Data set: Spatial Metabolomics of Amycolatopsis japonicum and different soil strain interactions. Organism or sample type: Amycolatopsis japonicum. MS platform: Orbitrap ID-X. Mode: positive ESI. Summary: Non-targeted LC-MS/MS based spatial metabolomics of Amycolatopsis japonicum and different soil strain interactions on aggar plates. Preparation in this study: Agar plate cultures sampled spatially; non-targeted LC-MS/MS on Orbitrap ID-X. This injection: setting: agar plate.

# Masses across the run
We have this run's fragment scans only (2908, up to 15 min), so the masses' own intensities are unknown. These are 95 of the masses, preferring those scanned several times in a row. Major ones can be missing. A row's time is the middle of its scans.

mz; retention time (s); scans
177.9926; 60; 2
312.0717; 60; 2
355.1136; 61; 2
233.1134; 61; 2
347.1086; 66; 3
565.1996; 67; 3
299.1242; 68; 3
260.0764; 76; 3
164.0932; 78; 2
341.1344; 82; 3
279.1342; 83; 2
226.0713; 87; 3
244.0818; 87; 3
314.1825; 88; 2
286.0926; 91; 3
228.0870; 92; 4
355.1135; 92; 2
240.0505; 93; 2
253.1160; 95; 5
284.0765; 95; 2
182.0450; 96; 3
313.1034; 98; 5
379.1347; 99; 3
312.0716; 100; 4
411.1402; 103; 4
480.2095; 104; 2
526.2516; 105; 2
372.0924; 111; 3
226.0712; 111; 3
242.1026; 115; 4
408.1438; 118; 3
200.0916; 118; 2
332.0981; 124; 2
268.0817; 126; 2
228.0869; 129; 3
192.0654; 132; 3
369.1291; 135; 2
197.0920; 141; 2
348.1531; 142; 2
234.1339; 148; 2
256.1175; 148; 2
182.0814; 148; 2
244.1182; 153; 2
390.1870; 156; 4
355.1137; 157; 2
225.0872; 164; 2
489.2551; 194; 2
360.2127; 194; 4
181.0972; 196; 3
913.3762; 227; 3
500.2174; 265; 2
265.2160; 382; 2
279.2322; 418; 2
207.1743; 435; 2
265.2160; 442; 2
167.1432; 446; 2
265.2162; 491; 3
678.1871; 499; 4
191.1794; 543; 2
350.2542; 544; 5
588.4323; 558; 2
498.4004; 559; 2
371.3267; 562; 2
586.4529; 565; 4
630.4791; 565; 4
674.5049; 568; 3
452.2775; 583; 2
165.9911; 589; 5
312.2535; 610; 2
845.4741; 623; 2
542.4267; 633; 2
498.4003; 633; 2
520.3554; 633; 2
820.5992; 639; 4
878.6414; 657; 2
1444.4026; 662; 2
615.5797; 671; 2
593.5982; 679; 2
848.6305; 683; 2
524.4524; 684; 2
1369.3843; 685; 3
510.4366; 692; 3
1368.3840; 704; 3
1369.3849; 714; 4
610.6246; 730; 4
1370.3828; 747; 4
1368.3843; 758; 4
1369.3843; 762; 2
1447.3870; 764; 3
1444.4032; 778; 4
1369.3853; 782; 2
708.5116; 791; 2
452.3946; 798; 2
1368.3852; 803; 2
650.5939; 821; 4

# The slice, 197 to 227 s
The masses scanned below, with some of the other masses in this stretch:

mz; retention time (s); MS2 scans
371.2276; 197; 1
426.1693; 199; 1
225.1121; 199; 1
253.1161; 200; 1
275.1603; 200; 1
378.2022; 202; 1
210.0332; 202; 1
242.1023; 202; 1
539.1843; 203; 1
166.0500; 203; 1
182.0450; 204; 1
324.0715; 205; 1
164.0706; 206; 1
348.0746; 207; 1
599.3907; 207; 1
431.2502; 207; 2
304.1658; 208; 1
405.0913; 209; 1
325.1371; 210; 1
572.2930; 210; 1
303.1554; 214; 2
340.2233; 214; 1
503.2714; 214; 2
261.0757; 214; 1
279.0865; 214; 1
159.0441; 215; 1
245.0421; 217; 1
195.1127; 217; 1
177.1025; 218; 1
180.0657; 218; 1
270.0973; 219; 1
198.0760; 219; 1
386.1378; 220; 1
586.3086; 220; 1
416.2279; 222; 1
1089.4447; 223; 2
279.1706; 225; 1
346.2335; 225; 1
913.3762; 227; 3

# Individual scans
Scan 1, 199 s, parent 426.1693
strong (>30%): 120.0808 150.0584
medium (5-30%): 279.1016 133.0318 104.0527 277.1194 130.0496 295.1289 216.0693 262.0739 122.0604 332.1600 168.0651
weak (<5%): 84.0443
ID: Ion C19H28N3O6S+, likely [M+H]+ of C19H27N3O6S; structure open. Estimated probability 1.00. Class: Carboxylic acids and derivatives.
Assigned peaks: m/z 84.0443 C4H6NO+; m/z 104.0527 C4H10NS+; m/z 120.0808 C8H10N+; m/z 122.0604 C7H8NO+; m/z 130.0496 C5H8NO3+; m/z 133.0318 C5H9O2S+; m/z 150.0584 C5H12NO2S+; m/z 168.0651 C8H10NO3+; m/z 216.0693 C9H14NO3S+; m/z 262.0739 C10H16NO5S+; m/z 295.1289 C14H19N2O5+; m/z 332.1600 C17H22N3O4+ (loss of C2H6O2S)
Possible structures for C19H27N3O6S [M+H]+ (probability): CSCCC(NC(=O)CCC(NC(=O)C(N)Cc1ccccc1)C(=O)O)C(=O)O (in silico): 0.22; Phe-Glu-Met, CSCCC(NC(=O)C(CCC(=O)O)NC(=O)C(N)Cc1ccccc1)C(=O)O: 0.04; other: 0.74

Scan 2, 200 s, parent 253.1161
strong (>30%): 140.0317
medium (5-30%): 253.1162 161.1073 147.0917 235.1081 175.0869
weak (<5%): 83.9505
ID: Ion C10H18N2NaO4+, likely [M+Na]+ of C10H18N2O4; structure open. Estimated probability 0.99. Class: Carboxylic acids and derivatives.
Assigned peaks: m/z 140.0317 C4H7NNaO3+; m/z 147.0917 C9H11N2+; m/z 161.1073 C10H13N2+; m/z 175.0869 C10H11N2O+; m/z 253.1162 C10H18N2NaO4+ (precursor)

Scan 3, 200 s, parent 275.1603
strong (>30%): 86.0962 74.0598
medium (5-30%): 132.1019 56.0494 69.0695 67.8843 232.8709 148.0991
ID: Ion C12H23N2O5+, likely [M+H]+ of C12H22N2O5; structure open. Estimated probability 0.95. Class: Carboxylic acids and derivatives.
Assigned peaks: m/z 56.0494 C3H6N+; m/z 69.0695 C5H9+; m/z 74.0598 C3H8NO+; m/z 86.0962 C5H12N+; m/z 132.1019 C6H14NO2+

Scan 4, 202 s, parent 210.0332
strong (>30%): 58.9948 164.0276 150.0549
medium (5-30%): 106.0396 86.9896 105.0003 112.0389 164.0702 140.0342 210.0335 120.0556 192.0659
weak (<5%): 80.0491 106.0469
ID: [M+H]+ of C8H7N3O2S; best candidate, uncertain: 2-pyrazin-2-yl-4,5-dihydro-1,3-thiazole-4-carboxylic acid, O=C(O)C1CSC(c2cnccn2)=N1. Estimated probability 0.67. Class: Carboxylic acids and derivatives.
Assigned peaks: m/z 58.9948 C2H3S+; m/z 80.0491 C5H6N+; m/z 86.9896 C3H3OS+; m/z 105.0003 C3H5O2S+; m/z 106.0396 C5H4N3+; m/z 112.0389 C5H6NO2+ (loss of C3H2N2S); m/z 120.0556 C6H6N3+ (loss of C2H2O2S); m/z 150.0549 C8H8NO2+ (loss of N2S); m/z 164.0276 C7H6N3S+ (loss of CH2O2); m/z 210.0335 C8H8N3O2S+ (precursor)
Possible structures for C8H7N3O2S [M+H]+ (probability): 2-pyrazin-2-yl-4,5-dihydro-1,3-thiazole-4-carboxylic acid, O=C(O)C1CSC(c2cnccn2)=N1: 0.67; 2-pyrimidin-2-yl-4,5-dihydro-1,3-thiazole-4-carboxylic acid, O=C(O)C1CSC(c2ncccn2)=N1: 0.05; 2-pyrimidin-5-yl-4,5-dihydro-1,3-thiazole-5-carboxylic acid, O=C(O)C1CN=C(c2cncnc2)S1: 0.04; other: 0.24

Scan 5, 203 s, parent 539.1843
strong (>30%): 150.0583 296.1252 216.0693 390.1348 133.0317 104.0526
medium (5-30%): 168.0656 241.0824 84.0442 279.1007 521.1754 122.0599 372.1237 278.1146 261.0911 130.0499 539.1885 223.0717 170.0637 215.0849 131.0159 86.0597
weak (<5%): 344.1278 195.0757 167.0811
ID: Ion C20H35N4O9S2+, likely [M+H]+ of C20H34N4O9S2; structure open. Estimated probability 0.98. Class: Carboxylic acids and derivatives.
Assigned peaks: m/z 84.0442 C4H6NO+; m/z 86.0597 C4H8NO+; m/z 104.0526 C4H10NS+; m/z 122.0599 C7H8NO+; m/z 130.0499 C5H8NO3+; m/z 131.0159 C5H7O2S+; m/z 133.0317 C5H9O2S+; m/z 150.0583 C5H12NO2S+; m/z 167.0811 C8H11N2O2+; m/z 168.0656 C8H10NO3+; m/z 170.0637 C8H12NOS+; m/z 195.0757 C9H11N2O3+; m/z 216.0693 C9H14NO3S+; m/z 223.0717 C10H11N2O4+; m/z 261.0911 C18H13O2+; m/z 296.1252 C14H22N3S2+; m/z 344.1278 C14H22N3O5S+; m/z 390.1348 C12H28N3O7S2+; m/z 539.1885 C20H35N4O9S2+ (precursor)
Possible structures for C20H34N4O9S2 [M+H]+ (probability): CSCCC(NC(=O)CCC(N)C(=O)NC(CCC(=O)NC(CCSC)C(=O)O)C(=O)O)C(=O)O (in silico): 0.20; other: 0.80

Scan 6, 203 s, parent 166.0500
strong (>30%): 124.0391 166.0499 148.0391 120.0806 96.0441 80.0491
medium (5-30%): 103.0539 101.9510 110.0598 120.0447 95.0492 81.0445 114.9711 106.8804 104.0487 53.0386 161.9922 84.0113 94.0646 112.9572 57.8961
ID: Ion C8H8NO3+, likely [M+H]+ of C8H7NO3; structure open. Estimated probability 0.97. Class: Pyridines and derivatives.
Assigned peaks: m/z 53.0386 C4H5+; m/z 80.0491 C5H6N+ (loss of C3H2O3); m/z 94.0646 C6H8N+ (loss of C2O3); m/z 95.0492 C6H7O+ (loss of C2HNO2); m/z 96.0441 C5H6NO+ (loss of C3H2O2); m/z 104.0487 C7H6N+ (loss of CH2O3); m/z 110.0598 C6H8NO+ (loss of C2O2); m/z 120.0447 C7H6NO+ (loss of CH2O2); m/z 124.0391 C6H6NO2+ (loss of C2H2O); m/z 148.0391 C8H6NO2+ (loss of H2O); m/z 166.0499 C8H8NO3+ (precursor)

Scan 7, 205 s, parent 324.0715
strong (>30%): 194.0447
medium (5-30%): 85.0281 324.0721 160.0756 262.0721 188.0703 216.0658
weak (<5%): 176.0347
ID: Ion C14H14NO8+, likely [M+H]+ of C14H13NO8; structure open. Estimated probability 0.89.
Assigned peaks: m/z 85.0281 C4H5O2+; m/z 160.0756 C10H10NO+; m/z 176.0347 C9H6NO3+; m/z 188.0703 C11H10NO2+; m/z 194.0447 C9H8NO4+; m/z 216.0658 C12H10NO3+; m/z 324.0721 C14H14NO8+ (precursor)
Possible structures for C14H13NO8 [M+H]+ (probability): O=C(O)CCC(C(=O)O)N1Cc2c(C(=O)O)cc(O)cc2C1=O (in silico): 0.21; other: 0.79

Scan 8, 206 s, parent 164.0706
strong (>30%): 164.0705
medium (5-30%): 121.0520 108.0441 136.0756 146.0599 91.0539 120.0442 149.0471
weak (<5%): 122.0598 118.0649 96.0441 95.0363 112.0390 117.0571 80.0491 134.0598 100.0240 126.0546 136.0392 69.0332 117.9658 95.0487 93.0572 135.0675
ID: Composition C9H10NO2+; not identified further. Estimated probability 1.00.
Assigned peaks: m/z 69.0332 C4H5O+ (loss of C5H5NO); m/z 80.0491 C5H6N+ (loss of C4H4O2); m/z 91.0539 C7H7+ (loss of C2H3NO2); m/z 95.0363 C5H5NO+•; m/z 95.0487 C6H7O+ (loss of C3H3NO); m/z 96.0441 C5H6NO+ (loss of C4H4O); m/z 108.0441 C6H6NO+ (loss of C3H4O); m/z 112.0390 C5H6NO2+ (loss of C4H4); m/z 117.0571 C8H7N+•; m/z 118.0649 C8H8N+ (loss of CH2O2); m/z 120.0442 C7H6NO+ (loss of C2H4O); m/z 121.0520 C7H7NO+•; m/z 122.0598 C7H8NO+ (loss of C2H2O); m/z 126.0546 C6H8NO2+ (loss of C3H2); m/z 134.0598 C8H8NO+ (loss of CH2O); m/z 136.0392 C7H6NO2+ (loss of C2H4); m/z 136.0756 C8H10NO+ (loss of CO); m/z 146.0599 C9H8NO+ (loss of H2O); m/z 149.0471 C8H7NO2+•; m/z 164.0705 C9H10NO2+ (precursor)

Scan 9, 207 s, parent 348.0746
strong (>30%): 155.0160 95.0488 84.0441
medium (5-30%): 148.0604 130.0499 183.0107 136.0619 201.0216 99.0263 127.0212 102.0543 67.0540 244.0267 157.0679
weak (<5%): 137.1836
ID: The ion is best explained as C13H18NO8S+.
Assigned peaks: m/z 67.0540 C5H7+; m/z 84.0441 C4H6NO+; m/z 95.0488 C6H7O+; m/z 99.0263 C5H7S+; m/z 102.0543 C4H8NO2+; m/z 127.0212 C6H7OS+; m/z 130.0499 C5H8NO3+; m/z 148.0604 C5H10NO4+; m/z 155.0160 C7H7O2S+; m/z 157.0679 C8H13OS+; m/z 183.0107 C8H7O3S+; m/z 201.0216 C8H9O4S+; m/z 244.0267 C9H10NO5S+

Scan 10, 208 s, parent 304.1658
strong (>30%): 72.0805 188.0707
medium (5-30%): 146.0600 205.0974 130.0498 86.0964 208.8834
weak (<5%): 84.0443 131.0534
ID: [M+H]+ of C16H21N3O3. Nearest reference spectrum Val-trp, CC(C)C(N)C(=O)NC(Cc1c[nH]c2ccccc12)C(=O)O; the fit is partial, so an isomer is as likely. Class: Carboxylic acids and derivatives.
Assigned peaks: m/z 72.0805 C4H10N+; m/z 84.0443 C4H6NO+; m/z 86.0964 C5H12N+; m/z 146.0600 C9H8NO+; m/z 188.0707 C11H10NO2+; m/z 205.0974 C11H13N2O2+ (loss of C5H9NO)

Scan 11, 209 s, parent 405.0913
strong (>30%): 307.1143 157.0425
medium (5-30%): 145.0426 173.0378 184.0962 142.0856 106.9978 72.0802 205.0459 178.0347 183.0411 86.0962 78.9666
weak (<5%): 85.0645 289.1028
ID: [M+H]+ of C12H25N2O7PS2, probably CSSCCNC(=O)CCNC(=O)C(O)C(C)(C)COP(=O)(O)O. Estimated probability 0.74.
Assigned peaks: m/z 72.0802 C4H10N+; m/z 78.9666 CH3S2+; m/z 85.0645 C5H9O+; m/z 86.0962 C5H12N+; m/z 142.0856 C7H12NO2+; m/z 145.0426 C5H9N2OS+; m/z 157.0425 C6H9N2OS+; m/z 173.0378 C6H9N2O2S+; m/z 183.0411 C5H12O5P+ from *C(O)C(C)(C)COP(=O)(O)O; m/z 184.0962 C9H14NO3+; m/z 307.1143 C12H23N2O3S2+ from *CC(C)(C)C(O)C(=O)NCCC(=O)NCCSSC
Possible structures for C12H25N2O7PS2 [M+H]+ (probability): CSSCCNC(=O)CCNC(=O)C(O)C(C)(C)COP(=O)(O)O: 0.74; other: 0.26

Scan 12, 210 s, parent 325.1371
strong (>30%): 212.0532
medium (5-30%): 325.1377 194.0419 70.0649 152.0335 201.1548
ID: Ion C13H22N2NaO6+, likely [M+Na]+ of C13H22N2O6; structure open. Estimated probability 0.99. Class: Carboxylic acids and derivatives.
Assigned peaks: m/z 70.0649 C4H8N+; m/z 152.0335 C7H6NO3+; m/z 194.0419 C7H9NNaO4+; m/z 212.0532 C7H11NNaO5+; m/z 325.1377 C13H22N2NaO6+ (precursor)

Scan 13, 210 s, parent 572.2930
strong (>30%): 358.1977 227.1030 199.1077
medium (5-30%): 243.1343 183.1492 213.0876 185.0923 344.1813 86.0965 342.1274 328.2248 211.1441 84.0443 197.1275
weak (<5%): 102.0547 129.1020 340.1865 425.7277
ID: Ion C25H42N5O10+, likely [M+H]+ of C25H41N5O10; structure open. Estimated probability 0.99.
Assigned peaks: m/z 84.0443 C4H6NO+; m/z 86.0965 C5H12N+; m/z 102.0547 C4H8NO2+; m/z 129.1020 C6H13N2O+; m/z 183.1492 C10H19N2O+; m/z 185.0923 C8H13N2O3+; m/z 197.1275 C10H17N2O2+; m/z 199.1077 C9H15N2O3+; m/z 211.1441 C11H19N2O2+; m/z 213.0876 C9H13N2O4+; m/z 227.1030 C10H15N2O4+; m/z 243.1343 C11H19N2O4+; m/z 340.1865 C16H26N3O5+; m/z 344.1813 C15H26N3O6+; m/z 358.1977 C16H28N3O6+

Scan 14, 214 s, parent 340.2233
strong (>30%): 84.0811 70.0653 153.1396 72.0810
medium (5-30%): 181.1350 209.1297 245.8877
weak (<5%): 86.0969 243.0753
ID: Ion C17H30N3O4+, likely [M+H]+ of C17H29N3O4; structure open. Estimated probability 0.75.
Assigned peaks: m/z 70.0653 C4H8N+; m/z 72.0810 C4H10N+; m/z 84.0811 C5H10N+; m/z 86.0969 C5H12N+

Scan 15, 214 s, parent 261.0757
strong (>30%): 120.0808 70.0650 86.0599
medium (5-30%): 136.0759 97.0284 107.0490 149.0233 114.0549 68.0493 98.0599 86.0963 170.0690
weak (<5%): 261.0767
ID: By mass alone: 114.0549 C5H8NO2+, 107.0490 C7H7O+, 98.0599 C5H8NO+, 97.0284 C5H5O2+, 86.0963 C5H12N+, 86.0599 C4H8NO+, 70.0650 C4H8N+, 68.0493 C4H6N+.

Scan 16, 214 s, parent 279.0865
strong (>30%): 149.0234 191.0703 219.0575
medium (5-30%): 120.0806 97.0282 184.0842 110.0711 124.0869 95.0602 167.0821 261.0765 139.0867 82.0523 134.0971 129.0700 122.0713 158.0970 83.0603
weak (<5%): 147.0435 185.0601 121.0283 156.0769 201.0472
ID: By mass alone: 139.0867 C7H11N2O+, 129.0700 C10H9+, 124.0869 C6H10N3+, 122.0713 C6H8N3+, 120.0806 C8H10N+, 110.0711 C5H8N3+, 97.0282 C5H5O2+, 95.0602 C5H7N2+, 83.0603 C4H7N2+.

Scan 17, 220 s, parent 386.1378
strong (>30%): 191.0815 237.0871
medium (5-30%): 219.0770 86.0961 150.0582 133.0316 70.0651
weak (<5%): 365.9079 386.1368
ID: By mass alone: 86.0961 C5H12N+, 70.0651 C4H8N+.

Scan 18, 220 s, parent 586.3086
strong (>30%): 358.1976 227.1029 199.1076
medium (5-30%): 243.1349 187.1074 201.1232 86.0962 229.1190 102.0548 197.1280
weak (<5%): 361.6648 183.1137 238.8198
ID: Ion C26H44N5O10+, likely [M+H]+ of C26H43N5O10; structure open. Estimated probability 0.74.
Assigned peaks: m/z 86.0962 C5H12N+; m/z 102.0548 C4H8NO2+; m/z 187.1074 C8H15N2O3+; m/z 197.1280 C10H17N2O2+; m/z 199.1076 C9H15N2O3+; m/z 201.1232 C9H17N2O3+; m/z 227.1029 C10H15N2O4+; m/z 358.1976 C16H28N3O6+
Possible structures for C26H43N5O10 [M+H]+ (probability): CCC(C)C(NC(=O)C(N)CC(=O)O)C(=O)N1CCCC1C(=O)NC(CCC(=O)O)C(=O)NC(CC(C)C)C(=O)O (in silico): 0.09; CC(C)CC(NC(=O)C(CCC(=O)O)NC(=O)C1CCCN1C(=O)C(CCC(=O)O)NC(=O)C(N)C(C)C)C(=O)O (in silico): 0.07; other: 0.84

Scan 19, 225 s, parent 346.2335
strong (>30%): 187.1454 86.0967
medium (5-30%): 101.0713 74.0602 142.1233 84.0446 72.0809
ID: Composition C16H32N3O5+; not identified further.

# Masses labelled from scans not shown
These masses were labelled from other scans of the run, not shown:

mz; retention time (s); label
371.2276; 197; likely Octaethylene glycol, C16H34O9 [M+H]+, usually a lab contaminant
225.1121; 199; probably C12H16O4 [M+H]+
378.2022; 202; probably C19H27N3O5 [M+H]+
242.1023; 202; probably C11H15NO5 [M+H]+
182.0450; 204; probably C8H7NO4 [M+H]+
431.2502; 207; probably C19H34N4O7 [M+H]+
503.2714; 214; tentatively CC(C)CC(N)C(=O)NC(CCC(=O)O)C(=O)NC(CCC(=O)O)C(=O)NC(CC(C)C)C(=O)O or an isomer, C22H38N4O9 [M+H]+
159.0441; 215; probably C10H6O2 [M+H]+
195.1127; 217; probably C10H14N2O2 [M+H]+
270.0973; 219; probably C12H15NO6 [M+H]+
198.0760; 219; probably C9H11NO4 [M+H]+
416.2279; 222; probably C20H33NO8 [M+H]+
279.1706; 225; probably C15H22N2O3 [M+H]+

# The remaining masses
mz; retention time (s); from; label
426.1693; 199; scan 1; probably C19H27N3O6S [M+H]+
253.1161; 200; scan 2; probably C10H18N2O4 [M+Na]+
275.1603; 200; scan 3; probably C12H22N2O5 [M+H]+
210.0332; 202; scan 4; tentatively 2-pyrazin-2-yl-4,5-dihydro-1,3-thiazole-4-carboxylic acid, C8H7N3O2S [M+H]+
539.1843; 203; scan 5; probably C20H34N4O9S2 [M+H]+
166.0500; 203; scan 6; probably C8H7NO3 [M+H]+
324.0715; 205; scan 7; probably C14H13NO8 [M+H]+
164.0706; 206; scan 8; C9H10NO2+
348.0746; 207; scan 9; C13H18NO8S+
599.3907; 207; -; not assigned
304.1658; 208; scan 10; tentatively Val-trp or an isomer, C16H21N3O3 [M+H]+
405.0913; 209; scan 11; likely CSSCCNC(=O)CCNC(=O)C(O)C(C)(C)COP(=O)(O)O, C12H25N2O7PS2 [M+H]+
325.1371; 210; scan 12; probably C13H22N2O6 [M+Na]+
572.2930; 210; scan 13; probably C25H41N5O10 [M+H]+
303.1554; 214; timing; probably [M+H]+ of the molecule that gives 325.1371 (C13H22N2O6)
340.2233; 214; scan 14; probably C17H29N3O4 [M+H]+
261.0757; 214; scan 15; not assigned
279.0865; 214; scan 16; not assigned
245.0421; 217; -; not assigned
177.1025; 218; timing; probably [M+H-H2O]+ of the molecule that gives 195.1127 (C10H14N2O2)
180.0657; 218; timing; probably [M+H-H2O]+ of the molecule that gives 198.0760 (C9H11NO4)
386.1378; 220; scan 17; not assigned
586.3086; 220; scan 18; probably C26H43N5O10 [M+H]+
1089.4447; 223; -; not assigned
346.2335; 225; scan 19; probably C16H32N3O5+
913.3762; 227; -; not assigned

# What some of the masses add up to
- At 210 s, 2 masses probably come from one molecule, C13H22N2O6: 325.1371 [M+Na]+ and 303.1554 [M+H]+.
- At 217 s, 2 masses probably come from one molecule, C10H14N2O2: 195.1127 [M+H]+ and 177.1025 [M+H-H2O]+.
- At 219 s, 2 masses probably come from one molecule, C9H11NO4: 198.0760 [M+H]+ and 180.0657 [M+H-H2O]+.